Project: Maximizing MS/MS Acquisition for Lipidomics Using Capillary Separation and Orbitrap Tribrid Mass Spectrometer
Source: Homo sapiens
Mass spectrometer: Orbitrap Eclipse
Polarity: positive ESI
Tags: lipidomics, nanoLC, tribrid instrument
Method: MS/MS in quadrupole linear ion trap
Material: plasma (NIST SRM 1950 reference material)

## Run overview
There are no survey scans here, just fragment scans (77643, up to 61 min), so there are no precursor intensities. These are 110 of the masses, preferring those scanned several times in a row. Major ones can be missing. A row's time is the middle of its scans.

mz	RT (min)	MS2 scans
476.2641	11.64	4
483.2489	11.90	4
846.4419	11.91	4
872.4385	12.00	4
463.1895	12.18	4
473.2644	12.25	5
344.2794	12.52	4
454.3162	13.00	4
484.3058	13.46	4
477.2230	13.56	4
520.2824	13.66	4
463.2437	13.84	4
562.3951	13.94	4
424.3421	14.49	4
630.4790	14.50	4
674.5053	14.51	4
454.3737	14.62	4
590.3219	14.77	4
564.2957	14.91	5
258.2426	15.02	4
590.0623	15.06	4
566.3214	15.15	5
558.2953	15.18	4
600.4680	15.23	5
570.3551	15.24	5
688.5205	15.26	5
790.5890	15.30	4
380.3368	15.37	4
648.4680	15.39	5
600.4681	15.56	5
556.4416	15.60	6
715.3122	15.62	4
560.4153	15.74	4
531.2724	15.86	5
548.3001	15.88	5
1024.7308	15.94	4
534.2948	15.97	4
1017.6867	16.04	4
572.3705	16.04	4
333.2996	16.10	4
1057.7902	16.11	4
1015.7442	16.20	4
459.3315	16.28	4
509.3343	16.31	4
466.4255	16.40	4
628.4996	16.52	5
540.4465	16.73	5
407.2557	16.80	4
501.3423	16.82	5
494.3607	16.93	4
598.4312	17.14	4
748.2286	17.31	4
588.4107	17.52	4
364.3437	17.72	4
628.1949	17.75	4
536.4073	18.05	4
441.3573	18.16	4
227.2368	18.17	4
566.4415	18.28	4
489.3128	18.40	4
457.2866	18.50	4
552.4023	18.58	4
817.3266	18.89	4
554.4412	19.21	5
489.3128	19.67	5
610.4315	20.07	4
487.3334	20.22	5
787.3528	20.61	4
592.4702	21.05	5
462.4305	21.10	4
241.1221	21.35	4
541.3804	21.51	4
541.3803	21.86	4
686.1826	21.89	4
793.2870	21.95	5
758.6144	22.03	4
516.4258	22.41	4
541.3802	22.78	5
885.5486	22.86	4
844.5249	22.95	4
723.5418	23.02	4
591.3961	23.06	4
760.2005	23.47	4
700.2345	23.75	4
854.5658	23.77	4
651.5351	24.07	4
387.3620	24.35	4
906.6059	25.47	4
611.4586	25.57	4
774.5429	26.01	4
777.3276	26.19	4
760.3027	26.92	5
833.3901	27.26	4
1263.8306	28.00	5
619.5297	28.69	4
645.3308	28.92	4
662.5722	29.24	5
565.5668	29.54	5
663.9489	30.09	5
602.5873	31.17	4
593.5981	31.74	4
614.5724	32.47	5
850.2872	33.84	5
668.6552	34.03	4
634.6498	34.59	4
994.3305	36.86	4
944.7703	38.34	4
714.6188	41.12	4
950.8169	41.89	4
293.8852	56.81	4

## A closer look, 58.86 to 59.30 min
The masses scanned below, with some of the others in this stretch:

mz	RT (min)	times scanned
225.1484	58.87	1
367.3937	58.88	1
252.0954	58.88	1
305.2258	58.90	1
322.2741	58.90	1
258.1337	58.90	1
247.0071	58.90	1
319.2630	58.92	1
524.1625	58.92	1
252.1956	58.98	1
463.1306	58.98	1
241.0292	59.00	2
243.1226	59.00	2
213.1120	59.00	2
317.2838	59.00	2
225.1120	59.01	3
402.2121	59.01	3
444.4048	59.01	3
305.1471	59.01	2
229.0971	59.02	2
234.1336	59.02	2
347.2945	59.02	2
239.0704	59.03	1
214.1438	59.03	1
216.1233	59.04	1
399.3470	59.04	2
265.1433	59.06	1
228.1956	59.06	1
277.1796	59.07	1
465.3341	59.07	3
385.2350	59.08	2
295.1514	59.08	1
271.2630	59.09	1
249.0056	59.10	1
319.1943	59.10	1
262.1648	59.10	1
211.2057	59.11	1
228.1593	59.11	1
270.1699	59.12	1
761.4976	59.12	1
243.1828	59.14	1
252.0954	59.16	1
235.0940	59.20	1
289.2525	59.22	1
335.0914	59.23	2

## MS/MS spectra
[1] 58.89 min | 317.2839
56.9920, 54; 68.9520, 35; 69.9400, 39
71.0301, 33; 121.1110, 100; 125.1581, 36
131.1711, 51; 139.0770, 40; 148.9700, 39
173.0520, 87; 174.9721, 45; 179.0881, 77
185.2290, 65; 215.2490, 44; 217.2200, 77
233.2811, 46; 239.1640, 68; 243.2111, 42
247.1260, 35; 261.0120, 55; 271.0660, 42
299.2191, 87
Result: No confident match or formula.

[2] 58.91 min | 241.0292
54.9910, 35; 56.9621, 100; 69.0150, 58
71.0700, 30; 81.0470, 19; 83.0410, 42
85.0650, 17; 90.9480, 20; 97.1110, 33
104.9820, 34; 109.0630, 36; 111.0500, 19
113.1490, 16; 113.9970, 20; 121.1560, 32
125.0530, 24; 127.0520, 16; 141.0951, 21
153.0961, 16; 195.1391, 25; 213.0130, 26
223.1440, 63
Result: Unassigned.

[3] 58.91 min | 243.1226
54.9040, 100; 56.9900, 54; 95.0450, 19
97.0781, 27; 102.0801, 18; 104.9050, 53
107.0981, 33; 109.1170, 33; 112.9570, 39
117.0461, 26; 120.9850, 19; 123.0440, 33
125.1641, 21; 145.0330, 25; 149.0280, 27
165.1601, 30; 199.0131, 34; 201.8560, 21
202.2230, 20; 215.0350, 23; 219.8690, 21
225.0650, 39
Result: No annotation.

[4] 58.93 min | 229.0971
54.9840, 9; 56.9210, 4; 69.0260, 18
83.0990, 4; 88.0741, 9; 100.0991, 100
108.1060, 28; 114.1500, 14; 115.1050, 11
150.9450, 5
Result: Tentative composition C13H13N2O2+.

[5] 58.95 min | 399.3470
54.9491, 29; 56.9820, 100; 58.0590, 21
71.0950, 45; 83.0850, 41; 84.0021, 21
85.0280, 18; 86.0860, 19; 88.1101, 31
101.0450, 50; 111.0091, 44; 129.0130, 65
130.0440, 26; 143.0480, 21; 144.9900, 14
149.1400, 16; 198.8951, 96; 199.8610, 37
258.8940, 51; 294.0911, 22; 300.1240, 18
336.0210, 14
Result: Tentative composition C24H47O4+. Some main peaks are unassigned, so the spectrum may be mixed.

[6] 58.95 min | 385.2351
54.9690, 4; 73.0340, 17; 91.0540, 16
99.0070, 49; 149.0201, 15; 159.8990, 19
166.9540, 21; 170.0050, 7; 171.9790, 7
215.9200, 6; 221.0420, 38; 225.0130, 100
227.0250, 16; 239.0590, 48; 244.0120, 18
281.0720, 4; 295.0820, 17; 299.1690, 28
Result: Ion formula C22H34NaO4+; adduct and structure open. This ion alone may not settle the call. Some main peaks are unassigned, so the spectrum may be mixed.

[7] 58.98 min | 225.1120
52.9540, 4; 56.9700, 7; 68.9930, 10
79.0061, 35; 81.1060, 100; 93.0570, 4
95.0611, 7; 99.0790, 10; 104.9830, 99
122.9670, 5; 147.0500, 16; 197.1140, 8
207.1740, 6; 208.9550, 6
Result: Ion formula C12H17O4+; adduct and structure open. A better scan would help confirm this.

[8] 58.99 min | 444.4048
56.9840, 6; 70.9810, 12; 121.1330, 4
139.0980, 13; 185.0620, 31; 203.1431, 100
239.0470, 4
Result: Tentative composition C26H54NO4+.
Peak assignments:
  203.1431 = C14H19O+

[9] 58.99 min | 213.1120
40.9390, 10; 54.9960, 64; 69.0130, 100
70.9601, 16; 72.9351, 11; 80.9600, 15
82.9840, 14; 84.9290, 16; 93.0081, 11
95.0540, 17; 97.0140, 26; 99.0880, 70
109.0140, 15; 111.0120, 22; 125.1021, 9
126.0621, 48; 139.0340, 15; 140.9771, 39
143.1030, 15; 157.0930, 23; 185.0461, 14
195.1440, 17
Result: Tentative composition C11H17O4+. This ion alone may not settle the call. Some main peaks are unassigned, so the spectrum may be mixed.

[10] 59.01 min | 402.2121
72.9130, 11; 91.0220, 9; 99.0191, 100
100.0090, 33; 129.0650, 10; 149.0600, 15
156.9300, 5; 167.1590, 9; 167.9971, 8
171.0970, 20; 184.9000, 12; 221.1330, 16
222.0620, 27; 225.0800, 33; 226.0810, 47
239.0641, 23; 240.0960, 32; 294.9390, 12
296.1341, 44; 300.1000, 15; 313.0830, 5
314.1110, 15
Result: Likely siloxane background ion. A better scan would help confirm this.

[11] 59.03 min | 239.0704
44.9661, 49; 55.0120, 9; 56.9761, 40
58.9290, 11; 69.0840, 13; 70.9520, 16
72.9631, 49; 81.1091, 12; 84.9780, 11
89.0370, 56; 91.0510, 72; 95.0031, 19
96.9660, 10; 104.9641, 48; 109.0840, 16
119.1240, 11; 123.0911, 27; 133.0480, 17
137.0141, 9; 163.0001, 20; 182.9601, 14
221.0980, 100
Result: Unknown.

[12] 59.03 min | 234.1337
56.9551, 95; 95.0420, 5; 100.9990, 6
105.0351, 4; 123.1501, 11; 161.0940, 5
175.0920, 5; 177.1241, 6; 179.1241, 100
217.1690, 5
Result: Tentative composition C10H20NO5+. A better scan would help confirm this. Some main peaks are unassigned, so the spectrum may be mixed.

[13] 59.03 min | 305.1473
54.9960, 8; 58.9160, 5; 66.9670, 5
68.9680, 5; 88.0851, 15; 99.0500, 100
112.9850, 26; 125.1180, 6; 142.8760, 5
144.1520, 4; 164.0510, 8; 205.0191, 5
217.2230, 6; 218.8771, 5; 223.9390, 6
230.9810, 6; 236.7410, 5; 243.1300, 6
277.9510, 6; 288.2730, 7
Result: Tentative composition C14H22N2NaO4+. This ion alone may not settle the call. Some main peaks are unassigned, so the spectrum may be mixed.

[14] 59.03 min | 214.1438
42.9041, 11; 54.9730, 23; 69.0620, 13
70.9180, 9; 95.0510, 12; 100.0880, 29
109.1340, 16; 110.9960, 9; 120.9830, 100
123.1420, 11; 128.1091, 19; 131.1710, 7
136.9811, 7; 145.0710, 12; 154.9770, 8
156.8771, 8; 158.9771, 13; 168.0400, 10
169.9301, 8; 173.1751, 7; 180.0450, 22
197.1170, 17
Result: Tentative composition C11H20NO3+. Some main peaks are unassigned, so the spectrum may be mixed.

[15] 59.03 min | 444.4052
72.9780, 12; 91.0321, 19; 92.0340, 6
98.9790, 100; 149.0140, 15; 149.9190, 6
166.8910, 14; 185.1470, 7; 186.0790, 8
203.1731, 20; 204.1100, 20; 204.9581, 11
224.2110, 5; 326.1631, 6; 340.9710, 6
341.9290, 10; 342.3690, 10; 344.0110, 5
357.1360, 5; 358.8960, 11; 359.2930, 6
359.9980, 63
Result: Tentative composition C26H54NO4+. A better scan would help confirm this. Some main peaks are unassigned, so the spectrum may be mixed.

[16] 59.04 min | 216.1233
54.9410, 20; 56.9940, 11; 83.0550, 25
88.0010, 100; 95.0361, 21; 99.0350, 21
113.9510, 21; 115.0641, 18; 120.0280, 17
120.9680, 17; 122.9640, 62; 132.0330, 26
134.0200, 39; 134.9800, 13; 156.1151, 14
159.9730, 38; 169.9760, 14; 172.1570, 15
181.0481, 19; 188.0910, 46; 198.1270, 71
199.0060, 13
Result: Tentative composition C10H18NO4+. Some main peaks are unassigned, so the spectrum may be mixed.

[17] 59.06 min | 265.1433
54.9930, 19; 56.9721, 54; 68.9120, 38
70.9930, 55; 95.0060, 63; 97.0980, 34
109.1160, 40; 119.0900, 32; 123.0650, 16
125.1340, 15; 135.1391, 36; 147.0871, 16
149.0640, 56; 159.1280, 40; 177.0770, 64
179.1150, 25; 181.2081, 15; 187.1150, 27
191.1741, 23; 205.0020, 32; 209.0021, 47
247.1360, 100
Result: Tentative composition C15H21O4+. Some main peaks are unassigned, so the spectrum may be mixed.

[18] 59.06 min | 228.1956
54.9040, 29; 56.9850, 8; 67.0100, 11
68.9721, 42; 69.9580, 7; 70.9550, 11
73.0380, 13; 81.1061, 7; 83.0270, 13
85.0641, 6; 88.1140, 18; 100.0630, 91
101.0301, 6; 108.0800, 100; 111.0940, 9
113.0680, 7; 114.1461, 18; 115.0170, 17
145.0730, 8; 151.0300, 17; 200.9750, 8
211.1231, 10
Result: Tentative composition C13H26NO2+. Some main peaks are unassigned, so the spectrum may be mixed.

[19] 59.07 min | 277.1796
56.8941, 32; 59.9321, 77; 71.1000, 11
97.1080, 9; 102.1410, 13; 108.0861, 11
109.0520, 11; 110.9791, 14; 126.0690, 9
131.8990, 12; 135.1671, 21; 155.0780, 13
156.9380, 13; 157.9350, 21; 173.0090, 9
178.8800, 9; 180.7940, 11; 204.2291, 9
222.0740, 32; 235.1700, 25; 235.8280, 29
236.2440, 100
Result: Tentative composition C17H25O3+. This ion alone may not settle the call. Some main peaks are unassigned, so the spectrum may be mixed.

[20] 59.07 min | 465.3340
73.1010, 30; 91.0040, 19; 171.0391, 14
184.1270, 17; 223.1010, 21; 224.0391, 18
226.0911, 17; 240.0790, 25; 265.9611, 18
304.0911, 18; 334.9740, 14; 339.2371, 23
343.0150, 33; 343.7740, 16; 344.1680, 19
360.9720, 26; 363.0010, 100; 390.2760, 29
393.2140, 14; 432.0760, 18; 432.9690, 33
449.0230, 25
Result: Tentative composition C26H50KO4+. This ion alone may not settle the call. Some main peaks are unassigned, so the spectrum may be mixed.

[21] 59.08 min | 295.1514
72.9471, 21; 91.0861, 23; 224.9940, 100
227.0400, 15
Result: Tentative composition C14H24NaO5+. This ion alone may not settle the call. Some main peaks are unassigned, so the spectrum may be mixed.

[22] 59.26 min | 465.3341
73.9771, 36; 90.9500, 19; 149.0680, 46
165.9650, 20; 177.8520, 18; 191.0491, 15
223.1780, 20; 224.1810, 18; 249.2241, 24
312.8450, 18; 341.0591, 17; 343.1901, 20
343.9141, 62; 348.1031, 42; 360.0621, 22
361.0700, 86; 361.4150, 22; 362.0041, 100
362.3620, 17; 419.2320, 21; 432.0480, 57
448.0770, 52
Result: Tentative composition C26H50KO4+. This ion alone may not settle the call. Some main peaks are unassigned, so the spectrum may be mixed.

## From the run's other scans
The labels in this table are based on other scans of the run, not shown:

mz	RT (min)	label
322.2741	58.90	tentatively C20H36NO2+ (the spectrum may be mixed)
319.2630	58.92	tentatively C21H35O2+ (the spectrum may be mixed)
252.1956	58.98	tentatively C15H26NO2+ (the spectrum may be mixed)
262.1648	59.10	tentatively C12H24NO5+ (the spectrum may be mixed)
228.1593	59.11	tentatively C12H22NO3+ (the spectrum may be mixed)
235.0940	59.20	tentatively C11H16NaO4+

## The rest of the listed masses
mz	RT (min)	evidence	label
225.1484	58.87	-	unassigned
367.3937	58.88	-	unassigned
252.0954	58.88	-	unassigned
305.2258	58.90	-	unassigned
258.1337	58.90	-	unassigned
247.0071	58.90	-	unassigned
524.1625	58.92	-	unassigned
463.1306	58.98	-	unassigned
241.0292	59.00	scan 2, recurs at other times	unassigned (perhaps background, or a peak's tail)
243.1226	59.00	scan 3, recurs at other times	unassigned (perhaps background, or a peak's tail)
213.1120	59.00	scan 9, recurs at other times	tentatively C11H17O4+ (the spectrum may be mixed) (perhaps background, or a peak's tail)
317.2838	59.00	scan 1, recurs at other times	unassigned (perhaps background, or a peak's tail)
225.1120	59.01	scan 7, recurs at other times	probably C12H17O4+ (perhaps background, or a peak's tail)
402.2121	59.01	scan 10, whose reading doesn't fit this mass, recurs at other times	unassigned (perhaps background, or a peak's tail)
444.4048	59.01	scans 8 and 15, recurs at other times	tentatively C26H54NO4+ (perhaps background, or a peak's tail)
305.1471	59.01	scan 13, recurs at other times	tentatively C14H22N2NaO4+ (the spectrum may be mixed) (perhaps background, or a peak's tail)
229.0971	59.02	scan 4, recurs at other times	tentatively C13H13N2O2+ (perhaps background, or a peak's tail)
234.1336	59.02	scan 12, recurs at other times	tentatively C10H20NO5+ (the spectrum may be mixed) (perhaps background, or a peak's tail)
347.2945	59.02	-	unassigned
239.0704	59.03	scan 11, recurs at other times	unassigned (perhaps background, or a peak's tail)
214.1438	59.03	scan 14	tentatively C11H20NO3+ (the spectrum may be mixed)
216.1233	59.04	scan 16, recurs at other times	tentatively C10H18NO4+ (the spectrum may be mixed) (perhaps background, or a peak's tail)
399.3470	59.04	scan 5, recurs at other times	tentatively C24H47O4+ (the spectrum may be mixed) (perhaps background, or a peak's tail)
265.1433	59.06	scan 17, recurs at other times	tentatively C15H21O4+ (the spectrum may be mixed) (perhaps background, or a peak's tail)
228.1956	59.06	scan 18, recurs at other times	tentatively C13H26NO2+ (the spectrum may be mixed) (perhaps background, or a peak's tail)
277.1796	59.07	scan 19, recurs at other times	tentatively C17H25O3+ (the spectrum may be mixed) (perhaps background, or a peak's tail)
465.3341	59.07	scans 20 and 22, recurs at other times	tentatively C26H50KO4+ (the spectrum may be mixed) (perhaps background, or a peak's tail)
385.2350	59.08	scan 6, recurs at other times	probably C22H34NaO4+ (the spectrum may be mixed) (perhaps background, or a peak's tail)
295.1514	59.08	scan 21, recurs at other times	tentatively C14H24NaO5+ (the spectrum may be mixed) (perhaps background, or a peak's tail)
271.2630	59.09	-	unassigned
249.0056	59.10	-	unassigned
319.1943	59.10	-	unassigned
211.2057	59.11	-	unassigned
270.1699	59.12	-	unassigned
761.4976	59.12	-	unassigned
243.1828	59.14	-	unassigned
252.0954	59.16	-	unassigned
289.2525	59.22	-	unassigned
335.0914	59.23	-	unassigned